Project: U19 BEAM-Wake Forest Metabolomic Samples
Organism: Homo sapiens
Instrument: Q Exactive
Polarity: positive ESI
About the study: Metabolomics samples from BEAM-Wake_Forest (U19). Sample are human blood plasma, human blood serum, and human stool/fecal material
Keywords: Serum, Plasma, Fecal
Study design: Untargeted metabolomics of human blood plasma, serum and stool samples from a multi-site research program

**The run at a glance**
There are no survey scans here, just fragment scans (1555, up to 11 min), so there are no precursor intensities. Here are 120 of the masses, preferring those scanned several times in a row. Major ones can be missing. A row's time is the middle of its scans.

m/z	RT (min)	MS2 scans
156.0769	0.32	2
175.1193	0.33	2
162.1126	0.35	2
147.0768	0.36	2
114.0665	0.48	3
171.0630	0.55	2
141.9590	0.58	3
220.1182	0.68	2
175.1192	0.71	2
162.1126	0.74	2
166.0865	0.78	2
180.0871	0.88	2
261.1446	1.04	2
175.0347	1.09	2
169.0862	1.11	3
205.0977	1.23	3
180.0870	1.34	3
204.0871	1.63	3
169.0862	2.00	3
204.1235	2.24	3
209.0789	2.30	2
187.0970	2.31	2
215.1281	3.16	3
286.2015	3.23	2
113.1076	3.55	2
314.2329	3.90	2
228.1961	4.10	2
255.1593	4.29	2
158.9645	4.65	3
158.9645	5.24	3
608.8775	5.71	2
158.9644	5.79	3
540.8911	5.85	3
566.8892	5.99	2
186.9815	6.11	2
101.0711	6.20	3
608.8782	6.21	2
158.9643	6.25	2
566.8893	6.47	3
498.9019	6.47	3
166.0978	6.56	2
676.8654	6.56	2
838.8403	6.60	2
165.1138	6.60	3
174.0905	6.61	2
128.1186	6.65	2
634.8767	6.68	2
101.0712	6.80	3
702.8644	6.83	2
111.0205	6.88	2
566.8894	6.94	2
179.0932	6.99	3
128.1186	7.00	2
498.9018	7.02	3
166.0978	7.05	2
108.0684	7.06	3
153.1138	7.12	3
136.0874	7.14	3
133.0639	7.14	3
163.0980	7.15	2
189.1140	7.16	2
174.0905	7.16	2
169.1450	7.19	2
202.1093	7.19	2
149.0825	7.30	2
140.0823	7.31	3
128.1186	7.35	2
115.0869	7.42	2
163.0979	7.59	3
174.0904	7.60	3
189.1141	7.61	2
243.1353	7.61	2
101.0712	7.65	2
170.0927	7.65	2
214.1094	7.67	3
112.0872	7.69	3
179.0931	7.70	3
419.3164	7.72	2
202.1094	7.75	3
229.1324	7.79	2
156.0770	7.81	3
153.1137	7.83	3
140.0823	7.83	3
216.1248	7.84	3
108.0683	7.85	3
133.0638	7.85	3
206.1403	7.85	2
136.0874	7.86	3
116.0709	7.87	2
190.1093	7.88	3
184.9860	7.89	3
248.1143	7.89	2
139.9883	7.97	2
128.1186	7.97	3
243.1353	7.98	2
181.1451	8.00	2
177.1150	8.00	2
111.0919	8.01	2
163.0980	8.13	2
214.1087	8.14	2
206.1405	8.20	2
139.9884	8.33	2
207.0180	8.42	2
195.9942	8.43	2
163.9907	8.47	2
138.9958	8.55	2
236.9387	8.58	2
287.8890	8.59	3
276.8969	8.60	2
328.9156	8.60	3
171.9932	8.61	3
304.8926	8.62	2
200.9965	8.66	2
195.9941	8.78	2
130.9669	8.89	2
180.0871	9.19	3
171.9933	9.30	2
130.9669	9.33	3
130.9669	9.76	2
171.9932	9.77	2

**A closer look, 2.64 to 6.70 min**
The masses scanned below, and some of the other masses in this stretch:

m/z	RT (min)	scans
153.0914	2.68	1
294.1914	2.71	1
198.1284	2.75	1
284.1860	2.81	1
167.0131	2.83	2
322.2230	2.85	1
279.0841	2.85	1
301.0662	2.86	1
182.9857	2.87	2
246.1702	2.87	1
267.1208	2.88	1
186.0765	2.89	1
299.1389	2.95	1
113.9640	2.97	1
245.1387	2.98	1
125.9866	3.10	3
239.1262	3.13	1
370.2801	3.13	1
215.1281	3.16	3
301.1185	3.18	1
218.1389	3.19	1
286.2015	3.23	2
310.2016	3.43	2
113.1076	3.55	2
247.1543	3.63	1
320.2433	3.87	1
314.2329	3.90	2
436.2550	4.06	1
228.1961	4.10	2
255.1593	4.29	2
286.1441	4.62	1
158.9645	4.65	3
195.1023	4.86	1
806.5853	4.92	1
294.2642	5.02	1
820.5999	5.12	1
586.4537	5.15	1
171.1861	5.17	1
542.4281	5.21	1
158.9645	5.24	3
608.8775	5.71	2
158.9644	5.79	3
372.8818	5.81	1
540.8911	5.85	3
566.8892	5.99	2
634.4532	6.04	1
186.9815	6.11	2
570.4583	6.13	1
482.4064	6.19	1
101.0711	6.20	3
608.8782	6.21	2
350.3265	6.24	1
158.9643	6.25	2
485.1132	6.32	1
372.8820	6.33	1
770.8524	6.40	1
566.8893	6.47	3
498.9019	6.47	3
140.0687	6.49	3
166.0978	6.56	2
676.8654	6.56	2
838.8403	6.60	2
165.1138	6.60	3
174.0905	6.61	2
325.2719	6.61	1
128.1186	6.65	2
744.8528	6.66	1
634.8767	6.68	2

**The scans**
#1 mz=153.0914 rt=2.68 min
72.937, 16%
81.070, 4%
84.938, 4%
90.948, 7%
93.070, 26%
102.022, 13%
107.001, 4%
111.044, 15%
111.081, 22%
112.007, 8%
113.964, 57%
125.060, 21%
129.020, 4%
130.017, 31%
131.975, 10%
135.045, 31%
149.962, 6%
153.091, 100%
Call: Ion formula probably C9H13O2+.

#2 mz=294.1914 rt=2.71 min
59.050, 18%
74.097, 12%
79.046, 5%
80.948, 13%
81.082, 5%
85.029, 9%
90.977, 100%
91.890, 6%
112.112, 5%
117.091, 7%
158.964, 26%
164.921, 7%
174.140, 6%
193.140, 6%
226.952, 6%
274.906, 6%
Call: Likely inorganic or metal-containing ion.

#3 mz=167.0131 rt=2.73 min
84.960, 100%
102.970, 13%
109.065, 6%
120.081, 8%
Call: Likely calcium adduct ion: CaC5H7N2O2+.

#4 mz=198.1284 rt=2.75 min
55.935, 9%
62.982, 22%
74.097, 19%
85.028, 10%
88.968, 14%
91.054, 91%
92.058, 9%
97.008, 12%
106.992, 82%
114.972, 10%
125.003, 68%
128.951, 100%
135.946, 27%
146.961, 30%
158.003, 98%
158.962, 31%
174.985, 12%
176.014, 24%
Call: Ion formula probably C14H16N+. Some main peaks are unassigned, so the spectrum may be mixed.

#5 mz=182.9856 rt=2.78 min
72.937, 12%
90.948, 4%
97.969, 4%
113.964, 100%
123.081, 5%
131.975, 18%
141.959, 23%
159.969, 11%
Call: Likely inorganic or metal-containing ion.

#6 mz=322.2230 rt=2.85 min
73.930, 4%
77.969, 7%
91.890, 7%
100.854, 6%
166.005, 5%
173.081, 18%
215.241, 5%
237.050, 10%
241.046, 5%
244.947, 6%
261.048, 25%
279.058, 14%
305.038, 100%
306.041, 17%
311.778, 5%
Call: Composition C15H32NO6+; not identified further. A better scan would help confirm this. Some main peaks are unassigned, so the spectrum may be mixed.

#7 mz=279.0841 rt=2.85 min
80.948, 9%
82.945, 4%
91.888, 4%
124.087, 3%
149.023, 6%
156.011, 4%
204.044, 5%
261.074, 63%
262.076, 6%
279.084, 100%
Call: Ion C12H16NaO6+, likely [M+Na]+ of C12H16O6; structure open.
Fragment ions:
- 149.023 C8H5O3+
- 261.074 C12H14NaO5+
- 279.084 precursor

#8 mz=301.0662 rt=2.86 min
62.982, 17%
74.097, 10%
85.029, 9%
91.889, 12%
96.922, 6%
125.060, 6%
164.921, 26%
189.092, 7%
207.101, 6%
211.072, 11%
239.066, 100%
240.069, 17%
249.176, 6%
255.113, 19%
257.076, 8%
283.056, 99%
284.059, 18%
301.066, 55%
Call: Appears at about the same time as scan 7, and the two masses fit one molecule, C12H16O6, as [M+Na]+ there and [M+2Na-H]+ here. From this scan alone: Precursor loses H2O to 283.056. Low-mass fragments fit 85.029 C4H5O2+, 74.097 C4H12N+. No confident formula. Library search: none.

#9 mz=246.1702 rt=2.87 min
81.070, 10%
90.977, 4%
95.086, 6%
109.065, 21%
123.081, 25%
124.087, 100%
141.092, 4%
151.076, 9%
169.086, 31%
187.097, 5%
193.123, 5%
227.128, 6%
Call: Ion C12H24NO4+, likely [M+NH4]+ of C12H20O4; structure open.

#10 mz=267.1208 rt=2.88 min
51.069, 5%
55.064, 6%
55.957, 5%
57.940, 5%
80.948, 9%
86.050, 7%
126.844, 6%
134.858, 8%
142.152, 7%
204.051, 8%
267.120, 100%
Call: Composition C12H20NaO5+; not identified further. This ion alone may not settle the call.

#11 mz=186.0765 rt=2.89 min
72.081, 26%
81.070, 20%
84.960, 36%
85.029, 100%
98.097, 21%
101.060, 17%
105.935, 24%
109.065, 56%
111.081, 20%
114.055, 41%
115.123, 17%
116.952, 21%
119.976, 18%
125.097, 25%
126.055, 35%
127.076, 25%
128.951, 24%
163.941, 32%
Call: Ion formula probably C8H12NO4+. This ion alone may not settle the call.
Fragment ions:
- 72.081 C4H10N+
- 81.070 C6H9+
- 85.029 C4H5O2+
- 98.097 C6H12N+
- 101.060 C5H9O2+
- 109.065 C7H9O+
- 111.081 C7H11O+
- 114.055 C5H8NO2+
- 126.055 C6H8NO2+
- 127.076 C7H11O2+

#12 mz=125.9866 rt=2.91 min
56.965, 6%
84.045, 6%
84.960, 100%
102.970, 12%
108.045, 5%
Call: Likely calcium adduct ion: CaC3H4NO2+.

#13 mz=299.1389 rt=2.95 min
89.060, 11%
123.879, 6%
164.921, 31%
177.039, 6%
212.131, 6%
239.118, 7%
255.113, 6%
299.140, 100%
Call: Ion formula probably C17H19N2O3+. A better scan would help confirm this.

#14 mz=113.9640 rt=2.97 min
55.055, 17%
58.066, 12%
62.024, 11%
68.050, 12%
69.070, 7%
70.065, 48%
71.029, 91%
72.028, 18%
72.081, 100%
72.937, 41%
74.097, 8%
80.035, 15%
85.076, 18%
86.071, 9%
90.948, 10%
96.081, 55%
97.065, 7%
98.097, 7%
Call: Likely iron adduct ion: FeC2H4NO+. A better scan would help confirm this.

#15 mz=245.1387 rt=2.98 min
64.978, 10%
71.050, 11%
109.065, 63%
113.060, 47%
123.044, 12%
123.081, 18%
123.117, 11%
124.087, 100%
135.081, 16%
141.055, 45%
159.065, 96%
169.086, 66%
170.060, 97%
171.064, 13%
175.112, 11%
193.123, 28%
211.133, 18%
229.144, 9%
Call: Ion C12H21O5+, likely [M+H]+ of C12H20O5; structure open. A better scan would help confirm this.
Fragment ions:
- 71.050 C4H7O+
- 109.065 C7H9O+
- 113.060 C6H9O2+
- 123.044 C7H7O2+
- 123.081 C8H11O+
- 123.117 C9H15+
- 135.081 C9H11O+
- 141.055 C7H9O3+
- 159.065 C7H11O4+
- 169.086 C9H13O3+

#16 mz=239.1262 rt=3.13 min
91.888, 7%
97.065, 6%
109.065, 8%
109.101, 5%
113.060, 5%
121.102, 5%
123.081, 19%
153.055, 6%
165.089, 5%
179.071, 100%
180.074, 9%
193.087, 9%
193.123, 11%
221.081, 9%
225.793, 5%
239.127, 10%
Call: Low-mass fragments fit 153.055 C8H9O3+, 123.081 C8H11O+, 121.102 C9H13+, 113.060 C6H9O2+, 109.065 C7H9O+, 97.065 C6H9O+. No confident formula. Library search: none.

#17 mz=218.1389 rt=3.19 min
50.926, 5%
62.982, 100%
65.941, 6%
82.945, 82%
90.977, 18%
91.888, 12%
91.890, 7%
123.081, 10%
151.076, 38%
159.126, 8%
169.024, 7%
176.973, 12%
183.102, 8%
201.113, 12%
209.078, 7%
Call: Ion formula probably C10H20NO4+. Some main peaks are unassigned, so the spectrum may be mixed.

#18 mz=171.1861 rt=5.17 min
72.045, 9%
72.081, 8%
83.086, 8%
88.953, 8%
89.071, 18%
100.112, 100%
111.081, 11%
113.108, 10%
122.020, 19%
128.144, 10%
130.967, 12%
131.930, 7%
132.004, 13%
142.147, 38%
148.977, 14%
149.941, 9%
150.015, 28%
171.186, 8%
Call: Ion C10H23N2+, likely [M+H]+ of C10H22N2; structure open.
Fragment ions:
- 72.081 C4H10N+
- 83.086 C6H11+
- 100.112 C6H14N+
- 113.108 C6H13N2+
- 128.144 C8H18N+
- 171.186 precursor
Possible structures for C10H22N2 [M+H]+ (probability):
- N,N,N',N'-tetraethylethene-1,2-diamine, CCN(C=CN(CC)CC)CC (0.17)
- something else (0.83)

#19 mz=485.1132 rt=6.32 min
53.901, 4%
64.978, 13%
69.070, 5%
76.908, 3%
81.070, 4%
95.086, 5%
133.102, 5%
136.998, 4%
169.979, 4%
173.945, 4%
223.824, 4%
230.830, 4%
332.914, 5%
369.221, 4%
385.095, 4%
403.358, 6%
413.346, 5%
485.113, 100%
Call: Ion formula probably C23H21F3N2NaO3S+. This ion alone may not settle the call.

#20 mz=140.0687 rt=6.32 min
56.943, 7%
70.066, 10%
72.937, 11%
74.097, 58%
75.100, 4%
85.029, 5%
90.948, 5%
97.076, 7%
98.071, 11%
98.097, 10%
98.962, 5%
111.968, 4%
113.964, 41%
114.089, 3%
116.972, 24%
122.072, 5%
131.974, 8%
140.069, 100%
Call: Low-mass fragments fit 98.071 C4H8N3+, 70.066 C4H8N+. No confident formula. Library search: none.

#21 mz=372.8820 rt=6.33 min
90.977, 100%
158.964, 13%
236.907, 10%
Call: Likely inorganic or metal-containing ion.

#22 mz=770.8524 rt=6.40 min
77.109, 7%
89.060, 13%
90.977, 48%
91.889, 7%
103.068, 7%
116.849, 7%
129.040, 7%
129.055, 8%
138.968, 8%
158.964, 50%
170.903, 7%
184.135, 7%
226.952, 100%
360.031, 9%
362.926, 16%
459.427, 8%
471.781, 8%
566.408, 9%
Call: Low-mass fragments fit 129.055 C6H9O3+, 89.060 C4H9O2+. No confident formula. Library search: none.

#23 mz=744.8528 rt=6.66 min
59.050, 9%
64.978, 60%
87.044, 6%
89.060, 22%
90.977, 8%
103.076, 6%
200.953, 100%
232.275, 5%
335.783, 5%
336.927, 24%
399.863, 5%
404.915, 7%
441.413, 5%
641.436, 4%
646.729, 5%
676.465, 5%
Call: Low-mass fragments fit 103.076 C5H11O2+, 89.060 C4H9O2+, 87.044 C4H7O2+, 59.050 C3H7O+. No confident formula. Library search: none.

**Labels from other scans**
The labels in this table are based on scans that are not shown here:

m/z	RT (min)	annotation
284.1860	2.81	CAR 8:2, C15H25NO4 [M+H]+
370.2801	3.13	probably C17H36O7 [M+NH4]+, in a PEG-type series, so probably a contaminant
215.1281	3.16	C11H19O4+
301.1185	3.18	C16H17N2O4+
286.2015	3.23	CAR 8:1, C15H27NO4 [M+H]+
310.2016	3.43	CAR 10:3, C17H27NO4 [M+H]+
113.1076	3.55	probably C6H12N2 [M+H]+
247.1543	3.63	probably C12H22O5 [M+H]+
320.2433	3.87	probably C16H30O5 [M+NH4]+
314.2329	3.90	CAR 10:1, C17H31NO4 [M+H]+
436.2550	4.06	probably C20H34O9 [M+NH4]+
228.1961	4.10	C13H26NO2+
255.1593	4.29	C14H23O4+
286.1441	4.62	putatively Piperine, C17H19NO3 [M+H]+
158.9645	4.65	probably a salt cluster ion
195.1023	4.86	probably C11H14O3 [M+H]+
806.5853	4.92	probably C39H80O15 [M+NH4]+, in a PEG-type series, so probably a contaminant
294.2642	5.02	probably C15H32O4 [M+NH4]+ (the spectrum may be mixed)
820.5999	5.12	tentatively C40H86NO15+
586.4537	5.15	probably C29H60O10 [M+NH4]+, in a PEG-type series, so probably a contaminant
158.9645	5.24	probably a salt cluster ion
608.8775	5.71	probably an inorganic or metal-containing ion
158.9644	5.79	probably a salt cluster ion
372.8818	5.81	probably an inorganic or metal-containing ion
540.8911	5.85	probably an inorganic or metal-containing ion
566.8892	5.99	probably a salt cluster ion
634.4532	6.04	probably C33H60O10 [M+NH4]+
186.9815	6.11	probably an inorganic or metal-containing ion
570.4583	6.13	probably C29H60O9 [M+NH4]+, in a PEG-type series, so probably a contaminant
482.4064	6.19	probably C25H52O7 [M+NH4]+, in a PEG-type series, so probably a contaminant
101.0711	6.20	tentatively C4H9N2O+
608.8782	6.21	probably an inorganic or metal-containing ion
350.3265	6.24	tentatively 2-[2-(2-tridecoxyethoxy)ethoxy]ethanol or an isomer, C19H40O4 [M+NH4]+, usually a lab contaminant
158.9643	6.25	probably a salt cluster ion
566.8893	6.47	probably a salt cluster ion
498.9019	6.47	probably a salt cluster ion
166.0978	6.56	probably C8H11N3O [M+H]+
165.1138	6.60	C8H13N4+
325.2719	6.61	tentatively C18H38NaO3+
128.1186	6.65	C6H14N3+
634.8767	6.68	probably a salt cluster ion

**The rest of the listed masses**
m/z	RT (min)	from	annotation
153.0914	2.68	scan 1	tentatively C9H13O2+
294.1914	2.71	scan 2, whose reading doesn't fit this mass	unknown
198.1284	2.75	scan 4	tentatively C14H16N+ (the spectrum may be mixed)
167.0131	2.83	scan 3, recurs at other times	probably a calcium adduct ion (perhaps background, or a peak's tail)
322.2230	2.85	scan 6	probably C15H32NO6+ (the spectrum may be mixed)
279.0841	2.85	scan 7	probably C12H16O6 [M+Na]+
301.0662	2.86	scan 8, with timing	probably [M+2Na-H]+ of the molecule that gives 279.0841 (C12H16O6)
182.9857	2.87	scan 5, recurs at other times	probably an inorganic or metal-containing ion (perhaps background, or a peak's tail)
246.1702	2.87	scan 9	probably C12H20O4 [M+NH4]+
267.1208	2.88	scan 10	probably C12H20NaO5+
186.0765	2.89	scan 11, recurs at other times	tentatively C8H12NO4+ (perhaps background, or a peak's tail)
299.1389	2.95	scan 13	tentatively C17H19N2O3+
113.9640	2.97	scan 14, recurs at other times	probably an iron adduct ion (perhaps background, or a peak's tail)
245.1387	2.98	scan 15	probably C12H20O5 [M+H]+
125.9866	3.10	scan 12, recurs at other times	probably a calcium adduct ion (perhaps background, or a peak's tail)
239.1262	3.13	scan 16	unknown
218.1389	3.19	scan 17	tentatively C10H20NO4+ (the spectrum may be mixed)
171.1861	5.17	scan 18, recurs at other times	probably C10H22N2 [M+H]+ (perhaps background, or a peak's tail)
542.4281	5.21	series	likely an ethoxylated polymer, in a series with steps of C2H4O
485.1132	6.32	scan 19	tentatively C23H21F3N2NaO3S+
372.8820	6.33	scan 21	probably an inorganic or metal-containing ion
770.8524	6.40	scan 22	unknown
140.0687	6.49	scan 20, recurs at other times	unknown (perhaps background, or a peak's tail)
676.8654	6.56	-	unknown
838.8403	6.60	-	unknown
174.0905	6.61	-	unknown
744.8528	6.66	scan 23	unknown

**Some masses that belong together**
- At 2.85 min, 2 masses probably come from one molecule, C12H16O6: 279.0841 [M+Na]+ and 301.0662 [M+2Na-H]+.